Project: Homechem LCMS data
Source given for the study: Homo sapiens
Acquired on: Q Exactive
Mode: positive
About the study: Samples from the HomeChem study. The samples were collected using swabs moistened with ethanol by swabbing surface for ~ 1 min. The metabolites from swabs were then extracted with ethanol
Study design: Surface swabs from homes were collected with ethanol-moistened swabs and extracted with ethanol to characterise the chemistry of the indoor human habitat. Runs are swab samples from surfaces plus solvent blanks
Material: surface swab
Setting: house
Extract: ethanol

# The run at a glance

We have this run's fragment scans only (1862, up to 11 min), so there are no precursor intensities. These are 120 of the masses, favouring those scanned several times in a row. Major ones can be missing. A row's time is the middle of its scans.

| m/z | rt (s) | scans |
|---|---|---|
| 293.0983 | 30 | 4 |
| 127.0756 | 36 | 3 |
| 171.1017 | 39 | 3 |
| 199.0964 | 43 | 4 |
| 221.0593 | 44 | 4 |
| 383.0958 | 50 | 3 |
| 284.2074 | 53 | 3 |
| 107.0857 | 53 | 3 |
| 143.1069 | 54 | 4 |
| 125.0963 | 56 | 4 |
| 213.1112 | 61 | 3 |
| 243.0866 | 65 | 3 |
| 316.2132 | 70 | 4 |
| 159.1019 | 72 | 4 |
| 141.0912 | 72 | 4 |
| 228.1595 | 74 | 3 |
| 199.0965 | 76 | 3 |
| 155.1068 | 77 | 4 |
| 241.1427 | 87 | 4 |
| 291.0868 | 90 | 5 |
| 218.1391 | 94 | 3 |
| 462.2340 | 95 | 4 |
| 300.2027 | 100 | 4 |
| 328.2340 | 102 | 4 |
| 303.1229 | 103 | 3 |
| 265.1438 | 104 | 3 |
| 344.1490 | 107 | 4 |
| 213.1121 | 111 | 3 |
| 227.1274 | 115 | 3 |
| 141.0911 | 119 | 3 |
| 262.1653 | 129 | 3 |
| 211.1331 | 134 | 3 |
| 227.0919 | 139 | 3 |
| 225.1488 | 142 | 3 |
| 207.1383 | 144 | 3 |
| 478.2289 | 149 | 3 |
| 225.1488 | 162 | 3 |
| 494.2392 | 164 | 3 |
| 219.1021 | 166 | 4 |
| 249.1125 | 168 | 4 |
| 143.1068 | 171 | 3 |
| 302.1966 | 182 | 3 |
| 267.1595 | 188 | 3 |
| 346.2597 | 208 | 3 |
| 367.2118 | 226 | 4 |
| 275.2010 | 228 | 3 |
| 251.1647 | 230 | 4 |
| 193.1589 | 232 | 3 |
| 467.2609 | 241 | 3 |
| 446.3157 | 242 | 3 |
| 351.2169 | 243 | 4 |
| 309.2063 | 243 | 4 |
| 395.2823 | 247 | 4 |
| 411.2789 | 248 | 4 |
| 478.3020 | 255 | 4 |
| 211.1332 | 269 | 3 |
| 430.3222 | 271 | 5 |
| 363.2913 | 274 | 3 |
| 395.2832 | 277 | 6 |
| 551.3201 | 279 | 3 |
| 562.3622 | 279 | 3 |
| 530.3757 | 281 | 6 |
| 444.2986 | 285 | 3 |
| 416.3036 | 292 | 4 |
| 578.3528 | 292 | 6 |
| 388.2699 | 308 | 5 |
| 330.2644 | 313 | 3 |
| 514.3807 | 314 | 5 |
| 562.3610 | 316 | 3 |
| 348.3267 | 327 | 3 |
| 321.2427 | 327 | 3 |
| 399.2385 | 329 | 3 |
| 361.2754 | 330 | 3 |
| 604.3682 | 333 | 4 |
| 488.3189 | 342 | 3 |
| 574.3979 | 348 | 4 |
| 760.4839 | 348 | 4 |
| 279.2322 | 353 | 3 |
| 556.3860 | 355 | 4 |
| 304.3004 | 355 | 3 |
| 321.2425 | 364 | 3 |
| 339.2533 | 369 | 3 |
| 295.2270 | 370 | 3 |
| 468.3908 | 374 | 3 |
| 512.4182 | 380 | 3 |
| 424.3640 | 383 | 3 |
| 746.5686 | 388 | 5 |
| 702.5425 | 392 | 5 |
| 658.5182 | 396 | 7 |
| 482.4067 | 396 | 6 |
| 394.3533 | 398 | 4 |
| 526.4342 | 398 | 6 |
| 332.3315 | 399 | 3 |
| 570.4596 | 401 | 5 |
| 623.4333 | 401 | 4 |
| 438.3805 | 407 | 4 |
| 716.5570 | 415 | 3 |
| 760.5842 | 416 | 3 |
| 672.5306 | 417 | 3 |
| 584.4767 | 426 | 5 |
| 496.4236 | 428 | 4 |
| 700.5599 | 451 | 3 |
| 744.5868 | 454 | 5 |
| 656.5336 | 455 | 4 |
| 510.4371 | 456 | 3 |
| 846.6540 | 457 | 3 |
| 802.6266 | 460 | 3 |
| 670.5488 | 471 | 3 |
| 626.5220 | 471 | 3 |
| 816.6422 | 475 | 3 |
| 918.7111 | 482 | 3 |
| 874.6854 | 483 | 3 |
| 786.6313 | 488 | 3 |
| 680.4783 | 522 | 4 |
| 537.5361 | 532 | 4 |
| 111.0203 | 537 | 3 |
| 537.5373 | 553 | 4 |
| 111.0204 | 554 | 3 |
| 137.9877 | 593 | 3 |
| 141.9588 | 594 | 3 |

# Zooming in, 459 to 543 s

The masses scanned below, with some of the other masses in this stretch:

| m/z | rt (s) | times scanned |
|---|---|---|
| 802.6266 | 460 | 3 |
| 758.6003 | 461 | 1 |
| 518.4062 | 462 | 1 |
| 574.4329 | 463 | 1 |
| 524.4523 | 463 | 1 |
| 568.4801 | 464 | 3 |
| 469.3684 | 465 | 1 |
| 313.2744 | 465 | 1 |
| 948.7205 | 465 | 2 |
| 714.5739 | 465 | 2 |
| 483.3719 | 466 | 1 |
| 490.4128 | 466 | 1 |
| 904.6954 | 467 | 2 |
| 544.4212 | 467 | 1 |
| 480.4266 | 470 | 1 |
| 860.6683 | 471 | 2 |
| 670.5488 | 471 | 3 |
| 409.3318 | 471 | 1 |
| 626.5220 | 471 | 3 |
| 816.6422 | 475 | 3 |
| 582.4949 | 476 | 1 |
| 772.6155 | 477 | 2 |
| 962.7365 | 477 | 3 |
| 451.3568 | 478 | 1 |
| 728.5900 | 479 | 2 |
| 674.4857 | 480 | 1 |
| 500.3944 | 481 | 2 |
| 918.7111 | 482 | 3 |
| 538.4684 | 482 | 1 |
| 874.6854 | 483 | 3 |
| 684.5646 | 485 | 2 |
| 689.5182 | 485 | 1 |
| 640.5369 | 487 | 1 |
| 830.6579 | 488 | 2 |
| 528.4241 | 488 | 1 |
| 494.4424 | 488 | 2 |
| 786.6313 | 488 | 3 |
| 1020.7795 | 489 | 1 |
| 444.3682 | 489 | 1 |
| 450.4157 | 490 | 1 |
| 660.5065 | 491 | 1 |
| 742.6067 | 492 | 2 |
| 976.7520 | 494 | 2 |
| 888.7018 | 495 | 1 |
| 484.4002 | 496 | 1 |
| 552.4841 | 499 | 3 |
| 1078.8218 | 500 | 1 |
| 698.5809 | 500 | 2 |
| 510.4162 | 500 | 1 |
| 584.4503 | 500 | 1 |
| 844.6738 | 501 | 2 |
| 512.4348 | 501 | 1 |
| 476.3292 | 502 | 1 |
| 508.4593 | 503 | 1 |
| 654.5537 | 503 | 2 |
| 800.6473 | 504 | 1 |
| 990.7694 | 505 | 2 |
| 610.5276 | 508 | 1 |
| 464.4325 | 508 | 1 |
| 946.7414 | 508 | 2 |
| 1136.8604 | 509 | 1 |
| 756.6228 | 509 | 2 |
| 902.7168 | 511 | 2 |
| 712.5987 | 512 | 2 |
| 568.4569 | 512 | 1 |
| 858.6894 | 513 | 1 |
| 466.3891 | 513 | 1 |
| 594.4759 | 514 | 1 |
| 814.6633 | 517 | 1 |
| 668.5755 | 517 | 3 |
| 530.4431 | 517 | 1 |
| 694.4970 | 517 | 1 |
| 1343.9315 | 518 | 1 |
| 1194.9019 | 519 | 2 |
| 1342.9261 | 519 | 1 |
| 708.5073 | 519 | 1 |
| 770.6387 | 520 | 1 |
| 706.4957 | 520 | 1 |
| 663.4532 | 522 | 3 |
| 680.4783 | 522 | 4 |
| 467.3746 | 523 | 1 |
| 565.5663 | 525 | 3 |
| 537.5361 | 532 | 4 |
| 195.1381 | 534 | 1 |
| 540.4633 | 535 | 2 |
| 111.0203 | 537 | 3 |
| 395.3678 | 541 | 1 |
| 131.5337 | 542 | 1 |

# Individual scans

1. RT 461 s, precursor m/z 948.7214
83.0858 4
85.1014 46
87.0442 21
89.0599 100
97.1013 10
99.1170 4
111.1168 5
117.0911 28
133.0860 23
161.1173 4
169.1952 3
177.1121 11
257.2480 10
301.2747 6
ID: C48H102NO16+; most likely C48H98O16 as [M+NH4]+. No structure assigned. Confidence 0.87.
Ranked candidates for C48H98O16 [M+NH4]+: CCCCCCCCCCCCCCCCCCOCCOCCOCCOCCOCCOCCOCCOCCOCCOCCOCCOCCOCCOCCOCCO: 0.48; none of these: 0.52

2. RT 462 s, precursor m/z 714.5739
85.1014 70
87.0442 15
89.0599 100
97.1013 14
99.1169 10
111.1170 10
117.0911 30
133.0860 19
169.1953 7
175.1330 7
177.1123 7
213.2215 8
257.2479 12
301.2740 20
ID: Tentatively CCCCCCCCCCCCCCCCCOCCOCCOCCOCCOCCOCCOCCOCCOCCOCCO or a related isomer (C37H76O11, [M+NH4]+). Confidence 0.52.

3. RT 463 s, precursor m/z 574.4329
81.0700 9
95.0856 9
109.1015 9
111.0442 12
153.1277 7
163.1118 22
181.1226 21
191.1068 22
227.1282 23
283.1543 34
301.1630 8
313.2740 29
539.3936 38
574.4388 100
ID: Tentative formulas, best first: C31H60NO8+, score 0.73. Small ions: 163.1118 C11H15O+, 111.0442 C6H7O2+, 109.1015 C8H13+, 95.0856 C7H11+, 81.0700 C6H9+.

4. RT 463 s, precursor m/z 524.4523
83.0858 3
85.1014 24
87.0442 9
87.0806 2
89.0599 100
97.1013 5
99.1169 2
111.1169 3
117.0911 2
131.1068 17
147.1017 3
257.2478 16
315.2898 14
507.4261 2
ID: Tentatively CCCCCCCCCCCCOCC(C)OCC(C)OCC(C)OCC(C)OCCOCCO or a related isomer (C28H58O7, [M+NH4]+). Confidence 0.50. Likely class: Organooxygen compounds.

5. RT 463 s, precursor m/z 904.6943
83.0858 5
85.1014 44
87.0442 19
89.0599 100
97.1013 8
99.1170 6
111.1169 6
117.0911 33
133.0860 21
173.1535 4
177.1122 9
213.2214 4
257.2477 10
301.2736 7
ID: C46H98NO15+; most likely C46H94O15 as [M+NH4]+. No structure assigned. Confidence 0.86. Likely class: Organooxygen compounds.
Ranked candidates for C46H94O15 [M+NH4]+: CCCCCCCCCCCCCCCCCCOCCOCCOCCOCCOCCOCCOCCOCCOCCOCCOCCOCCOCCOCCO: 0.48; none of these: 0.52

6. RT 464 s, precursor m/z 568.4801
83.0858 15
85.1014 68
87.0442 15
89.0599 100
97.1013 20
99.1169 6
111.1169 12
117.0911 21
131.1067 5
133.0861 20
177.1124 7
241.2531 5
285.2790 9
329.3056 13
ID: Tentatively CCCCCCCCCCCCCCCCOCCOCCOCCOCCOCCOCCOCCO or a related isomer (C30H62O8, [M+NH4]+). Confidence 0.66.

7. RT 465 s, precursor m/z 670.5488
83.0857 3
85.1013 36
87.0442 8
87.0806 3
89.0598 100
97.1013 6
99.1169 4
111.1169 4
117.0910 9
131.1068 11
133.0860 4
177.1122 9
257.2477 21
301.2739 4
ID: Tentatively CCCCCCCCCCCCCCOCC(C)OCC(C)OCC(C)OCCOCCOCCOCCOCCOCCO or a related isomer (C35H72O10, [M+NH4]+). Confidence 0.52.

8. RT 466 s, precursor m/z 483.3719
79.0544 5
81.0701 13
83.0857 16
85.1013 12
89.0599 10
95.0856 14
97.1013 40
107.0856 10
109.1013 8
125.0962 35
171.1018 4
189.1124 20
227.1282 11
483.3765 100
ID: Small ions: 97.1013 C7H13+, 95.0856 C7H11+, 85.1013 C6H13+, 83.0857 C6H11+, 81.0701 C6H9+.

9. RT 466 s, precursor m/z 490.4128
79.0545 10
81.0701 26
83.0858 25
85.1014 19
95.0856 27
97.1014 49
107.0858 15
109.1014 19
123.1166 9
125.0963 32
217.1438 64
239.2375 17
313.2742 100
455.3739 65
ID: Best ion formula, uncertain: C27H56NO6+.

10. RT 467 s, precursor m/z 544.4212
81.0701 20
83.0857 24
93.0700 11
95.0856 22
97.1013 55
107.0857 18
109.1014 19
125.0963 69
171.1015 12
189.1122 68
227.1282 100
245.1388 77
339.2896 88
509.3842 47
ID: Best ion formula, uncertain: C30H58NO7+.

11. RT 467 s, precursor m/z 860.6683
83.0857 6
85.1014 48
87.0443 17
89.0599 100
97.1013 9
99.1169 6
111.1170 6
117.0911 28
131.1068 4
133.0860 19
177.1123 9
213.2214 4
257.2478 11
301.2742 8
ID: Tentatively CCCCCCCCCCCCCCCCCCOCCOCCOCCOCCOCCOCCOCCOCCOCCOCCOCCOCCOCCO or a related isomer (C44H90O14, [M+NH4]+). Confidence 0.52. Likely class: Organooxygen compounds.

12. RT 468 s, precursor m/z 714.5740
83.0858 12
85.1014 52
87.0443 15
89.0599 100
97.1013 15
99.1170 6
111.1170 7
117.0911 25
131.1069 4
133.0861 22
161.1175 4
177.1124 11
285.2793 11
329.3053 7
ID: Tentatively CCCCCCCCCCCCCCCCCOCCOCCOCCOCCOCCOCCOCCOCCOCCOCCO or a related isomer (C37H76O11, [M+NH4]+). Confidence 0.52.

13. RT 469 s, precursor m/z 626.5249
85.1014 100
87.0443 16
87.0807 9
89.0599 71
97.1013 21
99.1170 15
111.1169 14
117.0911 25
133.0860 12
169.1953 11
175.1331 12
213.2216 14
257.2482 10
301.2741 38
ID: C33H72NO9+; most likely C33H68O9 as [M+NH4]+. No structure assigned. Confidence 0.93.
Ranked candidates for C33H68O9 [M+NH4]+: CCCCCCCCCCCCOCCOCCOCCOC(C)COC(C)COC(C)COC(C)COC(C)CO (in silico): 0.08; CCCCCCCCCCCCOCCOCCOCCOCC(C)OCC(C)OCC(C)OCC(C)OCC(C)O (in silico): 0.03; none of these: 0.89

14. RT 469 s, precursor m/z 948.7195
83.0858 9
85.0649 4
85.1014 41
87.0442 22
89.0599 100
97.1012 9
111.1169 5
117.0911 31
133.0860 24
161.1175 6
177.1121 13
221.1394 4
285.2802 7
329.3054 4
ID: C48H102NO16+; most likely C48H98O16 as [M+NH4]+. No structure assigned. Confidence 0.87.
Ranked candidates for C48H98O16 [M+NH4]+: CCCCCCCCCCCCCCCCCCOCCOCCOCCOCCOCCOCCOCCOCCOCCOCCOCCOCCOCCOCCOCCO: 0.48; none of these: 0.52

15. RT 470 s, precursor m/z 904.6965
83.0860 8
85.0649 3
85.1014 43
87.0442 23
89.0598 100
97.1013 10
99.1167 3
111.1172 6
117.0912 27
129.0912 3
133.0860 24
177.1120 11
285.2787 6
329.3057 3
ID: C46H98NO15+; most likely C46H94O15 as [M+NH4]+. No structure assigned. Confidence 0.86.
Ranked candidates for C46H94O15 [M+NH4]+: CCCCCCCCCCCCCCCCCCOCCOCCOCCOCCOCCOCCOCCOCCOCCOCCOCCOCCOCCOCCO: 0.48; none of these: 0.52

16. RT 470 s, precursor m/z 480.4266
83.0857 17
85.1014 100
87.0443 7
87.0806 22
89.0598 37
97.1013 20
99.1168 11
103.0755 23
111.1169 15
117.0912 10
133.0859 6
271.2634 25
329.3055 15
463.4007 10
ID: C26H58NO6+; most likely C26H54O6 as [M+NH4]+. No structure assigned. Confidence 0.89.
Ranked candidates for C26H54O6 [M+NH4]+: CCCCCCCCCCCCOCCOCC(C)OCC(C)OCC(C)OCC(C)O (in silico): 0.10; none of these: 0.90

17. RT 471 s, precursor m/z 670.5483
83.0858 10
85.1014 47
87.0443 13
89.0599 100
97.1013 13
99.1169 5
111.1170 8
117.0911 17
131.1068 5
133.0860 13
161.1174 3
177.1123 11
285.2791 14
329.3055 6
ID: Tentatively CCCCCCCCCCCCCCOCC(C)OCC(C)OCC(C)OCCOCCOCCOCCOCCOCCO or a related isomer (C35H72O10, [M+NH4]+). Confidence 0.51.

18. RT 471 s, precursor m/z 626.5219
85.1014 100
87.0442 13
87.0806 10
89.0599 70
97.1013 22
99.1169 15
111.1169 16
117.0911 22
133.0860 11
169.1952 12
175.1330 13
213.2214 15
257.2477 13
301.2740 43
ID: C33H72NO9+; most likely C33H68O9 as [M+NH4]+. No structure assigned. Confidence 0.93.
Ranked candidates for C33H68O9 [M+NH4]+: CCCCCCCCCCCCOCCOCCOCCOC(C)COC(C)COC(C)COC(C)COC(C)CO (in silico): 0.08; CCCCCCCCCCCCOCCOCCOCCOCC(C)OCC(C)OCC(C)OCC(C)OCC(C)O (in silico): 0.03; none of these: 0.89

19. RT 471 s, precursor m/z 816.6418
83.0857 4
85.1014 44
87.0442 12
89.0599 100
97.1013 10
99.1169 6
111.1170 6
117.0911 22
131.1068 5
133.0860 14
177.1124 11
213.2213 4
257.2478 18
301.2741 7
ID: Tentatively CCCCCCCCCCCCCOCCOCCOCCOCCOCCOCCOCCOCCOCCOCCOCCOCCOCCCCC or a related isomer (C42H86O13, [M+NH4]+). Confidence 0.52. Likely class: Organooxygen compounds.

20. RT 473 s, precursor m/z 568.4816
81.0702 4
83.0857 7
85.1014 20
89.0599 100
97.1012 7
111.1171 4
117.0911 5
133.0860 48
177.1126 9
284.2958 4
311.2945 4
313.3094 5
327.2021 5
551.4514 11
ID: Tentatively CCCCCCCCCCCCCCCCOCCOCCOCCOCCOCCOCCOCCO or a related isomer (C30H62O8, [M+NH4]+). Confidence 0.69.

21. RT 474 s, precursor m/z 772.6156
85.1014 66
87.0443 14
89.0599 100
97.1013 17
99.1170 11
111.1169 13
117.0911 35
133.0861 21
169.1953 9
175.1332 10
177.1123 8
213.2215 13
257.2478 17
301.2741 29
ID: Tentatively CCCCCCCCCCCCCCCCCCOCCOCCOCCOCCOCCOCCOCCOCCOCCOCCOCCO or a related isomer (C40H82O12, [M+NH4]+). Confidence 0.52.

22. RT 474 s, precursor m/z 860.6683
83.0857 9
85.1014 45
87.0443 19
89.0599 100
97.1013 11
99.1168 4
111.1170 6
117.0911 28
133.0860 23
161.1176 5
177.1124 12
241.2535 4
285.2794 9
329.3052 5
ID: Tentatively CCCCCCCCCCCCCCCCCCOCCOCCOCCOCCOCCOCCOCCOCCOCCOCCOCCOCCOCCO or a related isomer (C44H90O14, [M+NH4]+). Confidence 0.52.

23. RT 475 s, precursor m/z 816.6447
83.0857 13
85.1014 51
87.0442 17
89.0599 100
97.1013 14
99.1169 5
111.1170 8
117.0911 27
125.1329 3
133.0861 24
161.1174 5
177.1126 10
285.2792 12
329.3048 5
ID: Tentatively CCCCCCCCCCCCCOCCOCCOCCOCCOCCOCCOCCOCCOCCOCCOCCOCCOCCCCC or a related isomer (C42H86O13, [M+NH4]+). Confidence 0.52.

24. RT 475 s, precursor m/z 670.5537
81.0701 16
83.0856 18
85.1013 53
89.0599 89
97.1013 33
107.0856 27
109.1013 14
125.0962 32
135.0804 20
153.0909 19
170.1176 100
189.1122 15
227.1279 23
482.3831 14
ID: Tentative formulas, best first: C39H77NO5P+, score 0.43. Small ions: 107.0856 C8H11+, 97.1013 C7H13+, 89.0599 C4H9O2+, 85.1013 C6H13+, 83.0856 C6H11+. Possible markers: 89.0599 (polyethylene glycol unit).

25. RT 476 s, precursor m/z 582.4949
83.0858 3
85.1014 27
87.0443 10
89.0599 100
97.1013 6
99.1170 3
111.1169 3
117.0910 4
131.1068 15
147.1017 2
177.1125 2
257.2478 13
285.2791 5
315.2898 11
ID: Tentatively CCCCCCCCCCCCCCOCC(C)OCC(C)OCC(C)OCCOCCOCCOCCO or a related isomer (C31H64O8, [M+NH4]+). Confidence 0.50.

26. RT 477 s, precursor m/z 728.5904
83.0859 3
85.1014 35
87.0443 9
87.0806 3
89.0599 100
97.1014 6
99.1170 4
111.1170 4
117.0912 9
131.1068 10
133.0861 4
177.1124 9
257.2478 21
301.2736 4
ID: Tentatively CCCCCCCCCCCCOCC(C)OCC(C)OCC(C)OCC(C)OCC(C)OCC(C)OCCOCCOCCOCCO or a related isomer (C38H78O11, [M+NH4]+). Confidence 0.52.

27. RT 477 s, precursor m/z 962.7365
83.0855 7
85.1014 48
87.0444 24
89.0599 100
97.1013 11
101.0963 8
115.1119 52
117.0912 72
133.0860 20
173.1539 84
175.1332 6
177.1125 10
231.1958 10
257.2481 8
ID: Best ion formula, uncertain: C49H104NO16+. Confidence 0.56.

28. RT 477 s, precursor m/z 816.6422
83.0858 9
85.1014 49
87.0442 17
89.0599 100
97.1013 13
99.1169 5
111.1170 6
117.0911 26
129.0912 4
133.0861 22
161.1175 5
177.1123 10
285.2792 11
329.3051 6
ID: Tentatively CCCCCCCCCCCCCOCCOCCOCCOCCOCCOCCOCCOCCOCCOCCOCCOCCOCCCCC or a related isomer (C42H86O13, [M+NH4]+). Confidence 0.52.

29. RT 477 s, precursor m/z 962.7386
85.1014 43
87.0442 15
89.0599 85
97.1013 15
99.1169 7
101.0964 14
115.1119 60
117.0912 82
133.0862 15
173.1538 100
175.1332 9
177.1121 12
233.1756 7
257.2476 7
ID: Best ion formula, uncertain: C49H104NO16+. Confidence 0.56.

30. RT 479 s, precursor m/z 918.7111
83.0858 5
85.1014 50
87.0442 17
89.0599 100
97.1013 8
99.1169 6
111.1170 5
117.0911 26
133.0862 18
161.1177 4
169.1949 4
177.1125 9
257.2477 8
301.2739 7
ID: Small ions: 133.0862 C6H13O3+, 117.0911 C6H13O2+, 89.0599 C4H9O2+, 87.0442 C4H7O2+, 85.1014 C6H13+. Possible markers: 133.0862 (polyethylene glycol unit), 89.0599 (polyethylene glycol unit).

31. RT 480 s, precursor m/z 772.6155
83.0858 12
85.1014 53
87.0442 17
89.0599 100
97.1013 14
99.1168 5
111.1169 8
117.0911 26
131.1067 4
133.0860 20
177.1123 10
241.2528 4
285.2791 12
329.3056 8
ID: Tentatively CCCCCCCCCCCCCCCCCCOCCOCCOCCOCCOCCOCCOCCOCCOCCOCCOCCO or a related isomer (C40H82O12, [M+NH4]+). Confidence 0.52.

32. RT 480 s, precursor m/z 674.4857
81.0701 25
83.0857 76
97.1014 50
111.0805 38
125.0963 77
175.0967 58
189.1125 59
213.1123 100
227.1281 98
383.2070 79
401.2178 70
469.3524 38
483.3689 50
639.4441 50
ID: Best ion formula, uncertain: C36H68NO10+.

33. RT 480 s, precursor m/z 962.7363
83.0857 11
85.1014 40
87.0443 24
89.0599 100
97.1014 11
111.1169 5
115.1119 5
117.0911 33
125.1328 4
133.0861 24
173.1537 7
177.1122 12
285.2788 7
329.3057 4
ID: C49H104NO16+; most likely C49H100O16 as [M+NH4]+. No structure assigned. Confidence 0.71.

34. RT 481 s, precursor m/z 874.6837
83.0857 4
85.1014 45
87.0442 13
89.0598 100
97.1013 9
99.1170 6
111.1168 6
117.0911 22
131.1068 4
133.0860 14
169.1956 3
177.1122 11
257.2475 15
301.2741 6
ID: C45H96NO14+; most likely C45H92O14 as [M+NH4]+. No structure assigned. Confidence 0.73.

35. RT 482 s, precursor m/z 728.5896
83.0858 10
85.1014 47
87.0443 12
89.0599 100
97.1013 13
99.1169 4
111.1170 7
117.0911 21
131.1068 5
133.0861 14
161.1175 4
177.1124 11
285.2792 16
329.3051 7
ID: Tentatively CCCCCCCCCCCCCCCCCCOCCOCCOCCOCCOCCOCCOCCOCCOCCOCCO or a related isomer (C38H78O11, [M+NH4]+). Confidence 0.50. Likely class: Organooxygen compounds.

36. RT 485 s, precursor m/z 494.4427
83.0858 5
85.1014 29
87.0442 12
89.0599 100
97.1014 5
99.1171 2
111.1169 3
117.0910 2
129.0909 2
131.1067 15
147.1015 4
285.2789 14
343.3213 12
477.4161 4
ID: Tentatively CCCCCCCCCCCCCCOCC(C)OCC(C)OCC(C)OCCOCCO or a related isomer (C27H56O6, [M+NH4]+). Confidence 0.51.
Ranked candidates for C27H56O6 [M+NH4]+: CCCCCCCCCCCCCCOCC(C)OCC(C)OCC(C)OCCOCCO: 0.25; CCCCCCCCCCCCCCOCCOCCOCC(C)OCCOCCOCC (in silico): 0.04; none of these: 0.71

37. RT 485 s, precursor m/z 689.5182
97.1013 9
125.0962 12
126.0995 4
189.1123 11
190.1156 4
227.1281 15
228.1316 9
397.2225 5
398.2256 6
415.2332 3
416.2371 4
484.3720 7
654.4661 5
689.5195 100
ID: Tentatively CCCCCCCCCCCCCCCCCCOCCOCCOCCOCCOCCOCCOCCOCCOCCO or a related isomer (C36H74O10, [M+Na]+). Confidence 0.51. Likely class: Organooxygen compounds. Another ion of the same compound would help confirm this.

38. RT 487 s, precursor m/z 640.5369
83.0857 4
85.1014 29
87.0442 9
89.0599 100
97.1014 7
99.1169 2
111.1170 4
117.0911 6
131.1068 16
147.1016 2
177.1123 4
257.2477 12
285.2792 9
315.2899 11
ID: C34H74NO9+; most likely C34H70O9 as [M+NH4]+. No structure assigned. Confidence 0.97. Likely class: Organooxygen compounds.
Ranked candidates for C34H70O9 [M+NH4]+: CCCCCCCCCCCCOCC(C)OCC(C)OCC(C)OCC(C)OCC(C)OCC(C)OCCOCCO: 0.10; none of these: 0.90

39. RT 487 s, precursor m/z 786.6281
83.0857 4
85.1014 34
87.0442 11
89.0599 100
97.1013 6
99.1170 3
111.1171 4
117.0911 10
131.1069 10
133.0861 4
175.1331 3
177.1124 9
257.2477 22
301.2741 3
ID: Tentatively CCCCCCCCCCCCCCOCC(C)OCC(C)OCC(C)OCC(C)OCC(C)OCCOCCOCCOCCOCCOCCO or a related isomer (C41H84O12, [M+NH4]+). Confidence 0.51. Likely class: Organooxygen compounds.
Ranked candidates for C41H84O12 [M+NH4]+: CCCCCCCCCCCCCCOCC(C)OCC(C)OCC(C)OCC(C)OCC(C)OCCOCCOCCOCCOCCOCCO: 0.12; none of these: 0.88

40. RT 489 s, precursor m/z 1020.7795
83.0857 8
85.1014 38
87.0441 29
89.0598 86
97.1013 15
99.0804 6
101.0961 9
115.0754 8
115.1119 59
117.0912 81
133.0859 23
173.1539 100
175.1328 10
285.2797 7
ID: Best ion formula, uncertain: C52H110NO17+. Confidence 0.55.
Ranked candidates for C52H106O17 [M+NH4]+: CCCCOCC(C)OCC(C)OCC(C)OCC(C)OCC(C)OCC(C)OCC(C)OCC(C)OCC(C)OCC(C)OCC(C)OCC(C)OCC(C)OCC(C)OCC(C)OCC(C)O: 0.31; none of these: 0.69

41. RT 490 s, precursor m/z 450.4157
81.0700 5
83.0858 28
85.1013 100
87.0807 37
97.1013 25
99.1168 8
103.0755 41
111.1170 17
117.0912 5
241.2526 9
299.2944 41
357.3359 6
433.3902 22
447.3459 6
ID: C25H56NO5+; most likely C25H52O5 as [M+NH4]+. No structure assigned. Confidence 0.86.

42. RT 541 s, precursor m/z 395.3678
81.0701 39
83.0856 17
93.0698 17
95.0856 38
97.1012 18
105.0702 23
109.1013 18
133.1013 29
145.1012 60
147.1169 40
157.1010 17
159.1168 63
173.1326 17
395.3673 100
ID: C29H47+; most likely C29H50O2 as [M+H-2H2O]+. No structure assigned. Confidence 0.84.

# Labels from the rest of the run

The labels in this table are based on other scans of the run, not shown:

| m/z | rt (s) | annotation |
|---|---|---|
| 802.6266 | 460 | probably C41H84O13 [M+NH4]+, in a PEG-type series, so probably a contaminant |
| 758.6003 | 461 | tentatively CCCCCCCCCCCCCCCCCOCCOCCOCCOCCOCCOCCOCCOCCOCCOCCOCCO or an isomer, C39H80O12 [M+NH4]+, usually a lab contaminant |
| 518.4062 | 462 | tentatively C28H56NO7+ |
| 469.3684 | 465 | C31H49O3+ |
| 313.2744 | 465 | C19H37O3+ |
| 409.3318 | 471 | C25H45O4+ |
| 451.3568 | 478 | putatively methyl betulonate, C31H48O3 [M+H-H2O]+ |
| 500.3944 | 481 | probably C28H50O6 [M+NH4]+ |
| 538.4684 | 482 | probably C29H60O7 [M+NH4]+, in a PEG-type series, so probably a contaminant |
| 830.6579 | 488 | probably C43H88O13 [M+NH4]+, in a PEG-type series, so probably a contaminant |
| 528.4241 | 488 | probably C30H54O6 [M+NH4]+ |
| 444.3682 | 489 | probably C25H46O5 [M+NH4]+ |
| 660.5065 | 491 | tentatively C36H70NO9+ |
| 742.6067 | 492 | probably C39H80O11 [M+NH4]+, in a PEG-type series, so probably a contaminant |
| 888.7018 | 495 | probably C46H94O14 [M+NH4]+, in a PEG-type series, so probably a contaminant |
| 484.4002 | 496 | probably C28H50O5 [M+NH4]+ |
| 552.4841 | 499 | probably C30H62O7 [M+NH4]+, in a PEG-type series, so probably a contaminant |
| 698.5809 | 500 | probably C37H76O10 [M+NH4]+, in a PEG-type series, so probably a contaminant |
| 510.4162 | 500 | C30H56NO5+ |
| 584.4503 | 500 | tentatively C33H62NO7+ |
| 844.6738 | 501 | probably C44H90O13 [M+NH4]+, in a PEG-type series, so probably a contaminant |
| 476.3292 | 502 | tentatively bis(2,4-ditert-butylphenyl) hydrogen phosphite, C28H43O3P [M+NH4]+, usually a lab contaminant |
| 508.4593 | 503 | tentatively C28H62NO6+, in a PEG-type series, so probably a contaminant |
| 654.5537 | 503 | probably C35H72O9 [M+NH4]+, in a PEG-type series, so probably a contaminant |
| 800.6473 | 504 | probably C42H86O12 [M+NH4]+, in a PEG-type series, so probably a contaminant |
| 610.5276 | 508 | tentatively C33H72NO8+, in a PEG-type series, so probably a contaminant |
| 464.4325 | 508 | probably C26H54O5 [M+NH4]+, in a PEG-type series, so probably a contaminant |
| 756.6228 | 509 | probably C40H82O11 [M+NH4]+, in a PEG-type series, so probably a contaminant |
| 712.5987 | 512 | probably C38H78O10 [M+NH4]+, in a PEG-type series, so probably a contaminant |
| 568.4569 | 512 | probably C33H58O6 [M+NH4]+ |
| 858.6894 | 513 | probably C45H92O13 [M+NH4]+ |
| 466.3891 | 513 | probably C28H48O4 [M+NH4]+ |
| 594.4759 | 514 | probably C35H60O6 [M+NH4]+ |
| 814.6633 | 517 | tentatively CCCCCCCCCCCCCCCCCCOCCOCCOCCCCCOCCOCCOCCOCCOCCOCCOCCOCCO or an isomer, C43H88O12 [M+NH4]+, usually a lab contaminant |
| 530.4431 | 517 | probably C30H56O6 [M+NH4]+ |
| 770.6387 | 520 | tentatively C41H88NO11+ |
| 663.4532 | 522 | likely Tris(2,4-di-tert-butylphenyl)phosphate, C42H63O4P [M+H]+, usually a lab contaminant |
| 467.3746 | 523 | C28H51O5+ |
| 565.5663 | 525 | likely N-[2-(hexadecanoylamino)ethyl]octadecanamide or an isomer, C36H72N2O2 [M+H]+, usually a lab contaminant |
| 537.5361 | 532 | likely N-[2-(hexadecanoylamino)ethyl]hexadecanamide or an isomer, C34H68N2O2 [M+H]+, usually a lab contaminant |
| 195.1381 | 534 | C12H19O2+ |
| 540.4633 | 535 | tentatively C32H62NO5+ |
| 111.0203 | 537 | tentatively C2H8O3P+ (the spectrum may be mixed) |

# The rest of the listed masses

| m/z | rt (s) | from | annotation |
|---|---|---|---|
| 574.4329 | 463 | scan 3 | unknown |
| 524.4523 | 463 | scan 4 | tentatively CCCCCCCCCCCCOCC(C)OCC(C)OCC(C)OCC(C)OCCOCCO or an isomer, C28H58O7 [M+NH4]+, usually a lab contaminant |
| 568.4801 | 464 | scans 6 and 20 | tentatively CCCCCCCCCCCCCCCCOCCOCCOCCOCCOCCOCCOCCO or an isomer, C30H62O8 [M+NH4]+, usually a lab contaminant |
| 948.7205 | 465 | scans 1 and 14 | probably C48H98O16 [M+NH4]+, in a PEG-type series, so probably a contaminant |
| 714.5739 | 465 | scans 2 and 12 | tentatively CCCCCCCCCCCCCCCCCOCCOCCOCCOCCOCCOCCOCCOCCOCCOCCO or an isomer, C37H76O11 [M+NH4]+, usually a lab contaminant |
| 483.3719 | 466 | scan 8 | unknown |
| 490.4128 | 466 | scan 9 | tentatively C27H56NO6+ |
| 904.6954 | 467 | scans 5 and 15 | probably C46H94O15 [M+NH4]+, in a PEG-type series, so probably a contaminant |
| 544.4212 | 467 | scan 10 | tentatively C30H58NO7+ |
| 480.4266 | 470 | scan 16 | probably C26H54O6 [M+NH4]+, in a PEG-type series, so probably a contaminant |
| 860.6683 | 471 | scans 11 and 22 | tentatively CCCCCCCCCCCCCCCCCCOCCOCCOCCOCCOCCOCCOCCOCCOCCOCCOCCOCCOCCO or an isomer, C44H90O14 [M+NH4]+, usually a lab contaminant |
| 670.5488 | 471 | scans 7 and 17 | tentatively CCCCCCCCCCCCCCOCC(C)OCC(C)OCC(C)OCCOCCOCCOCCOCCOCCO or an isomer, C35H72O10 [M+NH4]+, usually a lab contaminant |
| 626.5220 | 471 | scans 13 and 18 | probably C33H68O9 [M+NH4]+, in a PEG-type series, so probably a contaminant |
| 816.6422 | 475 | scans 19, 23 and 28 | tentatively CCCCCCCCCCCCCOCCOCCOCCOCCOCCOCCOCCOCCOCCOCCOCCOCCOCCCCC or an isomer, C42H86O13 [M+NH4]+, usually a lab contaminant |
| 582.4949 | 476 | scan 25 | tentatively CCCCCCCCCCCCCCOCC(C)OCC(C)OCC(C)OCCOCCOCCOCCO or an isomer, C31H64O8 [M+NH4]+, usually a lab contaminant |
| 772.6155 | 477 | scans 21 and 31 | tentatively CCCCCCCCCCCCCCCCCCOCCOCCOCCOCCOCCOCCOCCOCCOCCOCCOCCO or an isomer, C40H82O12 [M+NH4]+, usually a lab contaminant |
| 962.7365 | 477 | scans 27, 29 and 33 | probably C49H100O16 [M+NH4]+, in a PEG-type series, so probably a contaminant |
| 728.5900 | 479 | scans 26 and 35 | tentatively CCCCCCCCCCCCOCC(C)OCC(C)OCC(C)OCC(C)OCC(C)OCC(C)OCCOCCOCCOCCO or an isomer, C38H78O11 [M+NH4]+, usually a lab contaminant |
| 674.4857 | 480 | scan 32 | tentatively C36H68NO10+ |
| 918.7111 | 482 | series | likely an ethoxylated polymer, in a series 44.026 Da apart in neutral mass |
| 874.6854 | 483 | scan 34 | probably C45H92O14 [M+NH4]+, in a PEG-type series, so probably a contaminant |
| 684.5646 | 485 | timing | probably [M+NH4]+ of the molecule that gives 689.5182 (C36H74O10), usually a lab contaminant |
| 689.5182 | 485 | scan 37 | tentatively CCCCCCCCCCCCCCCCCCOCCOCCOCCOCCOCCOCCOCCOCCOCCO or an isomer, C36H74O10 [M+Na]+, usually a lab contaminant |
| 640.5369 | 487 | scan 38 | probably C34H70O9 [M+NH4]+, in a PEG-type series, so probably a contaminant |
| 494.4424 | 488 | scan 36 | tentatively CCCCCCCCCCCCCCOCC(C)OCC(C)OCC(C)OCCOCCO or an isomer, C27H56O6 [M+NH4]+, usually a lab contaminant |
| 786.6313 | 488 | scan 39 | tentatively CCCCCCCCCCCCCCOCC(C)OCC(C)OCC(C)OCC(C)OCC(C)OCCOCCOCCOCCOCCOCCO or an isomer, C41H84O12 [M+NH4]+, usually a lab contaminant |
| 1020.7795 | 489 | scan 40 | tentatively C52H110NO17+, in a PEG-type series, so probably a contaminant |
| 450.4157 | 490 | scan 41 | probably C25H52O5 [M+NH4]+, in a PEG-type series, so probably a contaminant |
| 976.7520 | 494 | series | likely an ethoxylated polymer, in a series 44.026 Da apart in neutral mass |
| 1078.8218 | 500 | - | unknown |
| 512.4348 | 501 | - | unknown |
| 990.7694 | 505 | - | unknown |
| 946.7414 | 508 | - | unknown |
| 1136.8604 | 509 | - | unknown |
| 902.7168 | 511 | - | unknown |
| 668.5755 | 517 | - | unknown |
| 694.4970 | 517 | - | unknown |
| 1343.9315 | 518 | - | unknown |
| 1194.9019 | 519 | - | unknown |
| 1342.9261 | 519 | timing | probably [2M+NH4]+ of the molecule that gives 663.4532 (likely Tris(2,4-di-tert-butylphenyl)phosphate), usually a lab contaminant |
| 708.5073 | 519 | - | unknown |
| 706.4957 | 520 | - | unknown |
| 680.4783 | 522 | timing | probably [M+NH4]+ of the molecule that gives 663.4532 (likely Tris(2,4-di-tert-butylphenyl)phosphate), usually a lab contaminant |
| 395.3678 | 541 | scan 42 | probably C29H50O2 [M+H-2H2O]+ |
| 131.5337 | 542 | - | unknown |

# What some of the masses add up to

- At 485 s, 2 masses probably come from one molecule, tentatively CCCCCCCCCCCCCCCCCCOCCOCCOCCOCCOCCOCCOCCOCCOCCO or an isomer (C36H74O10), usually a lab contaminant: 689.5182 [M+Na]+ and 684.5646 [M+NH4]+.
- At 522 s, 3 masses probably come from one molecule, likely Tris(2,4-di-tert-butylphenyl)phosphate (C42H63O4P), usually a lab contaminant: 663.4532 [M+H]+, 680.4783 [M+NH4]+ and 1342.9261 [2M+NH4]+.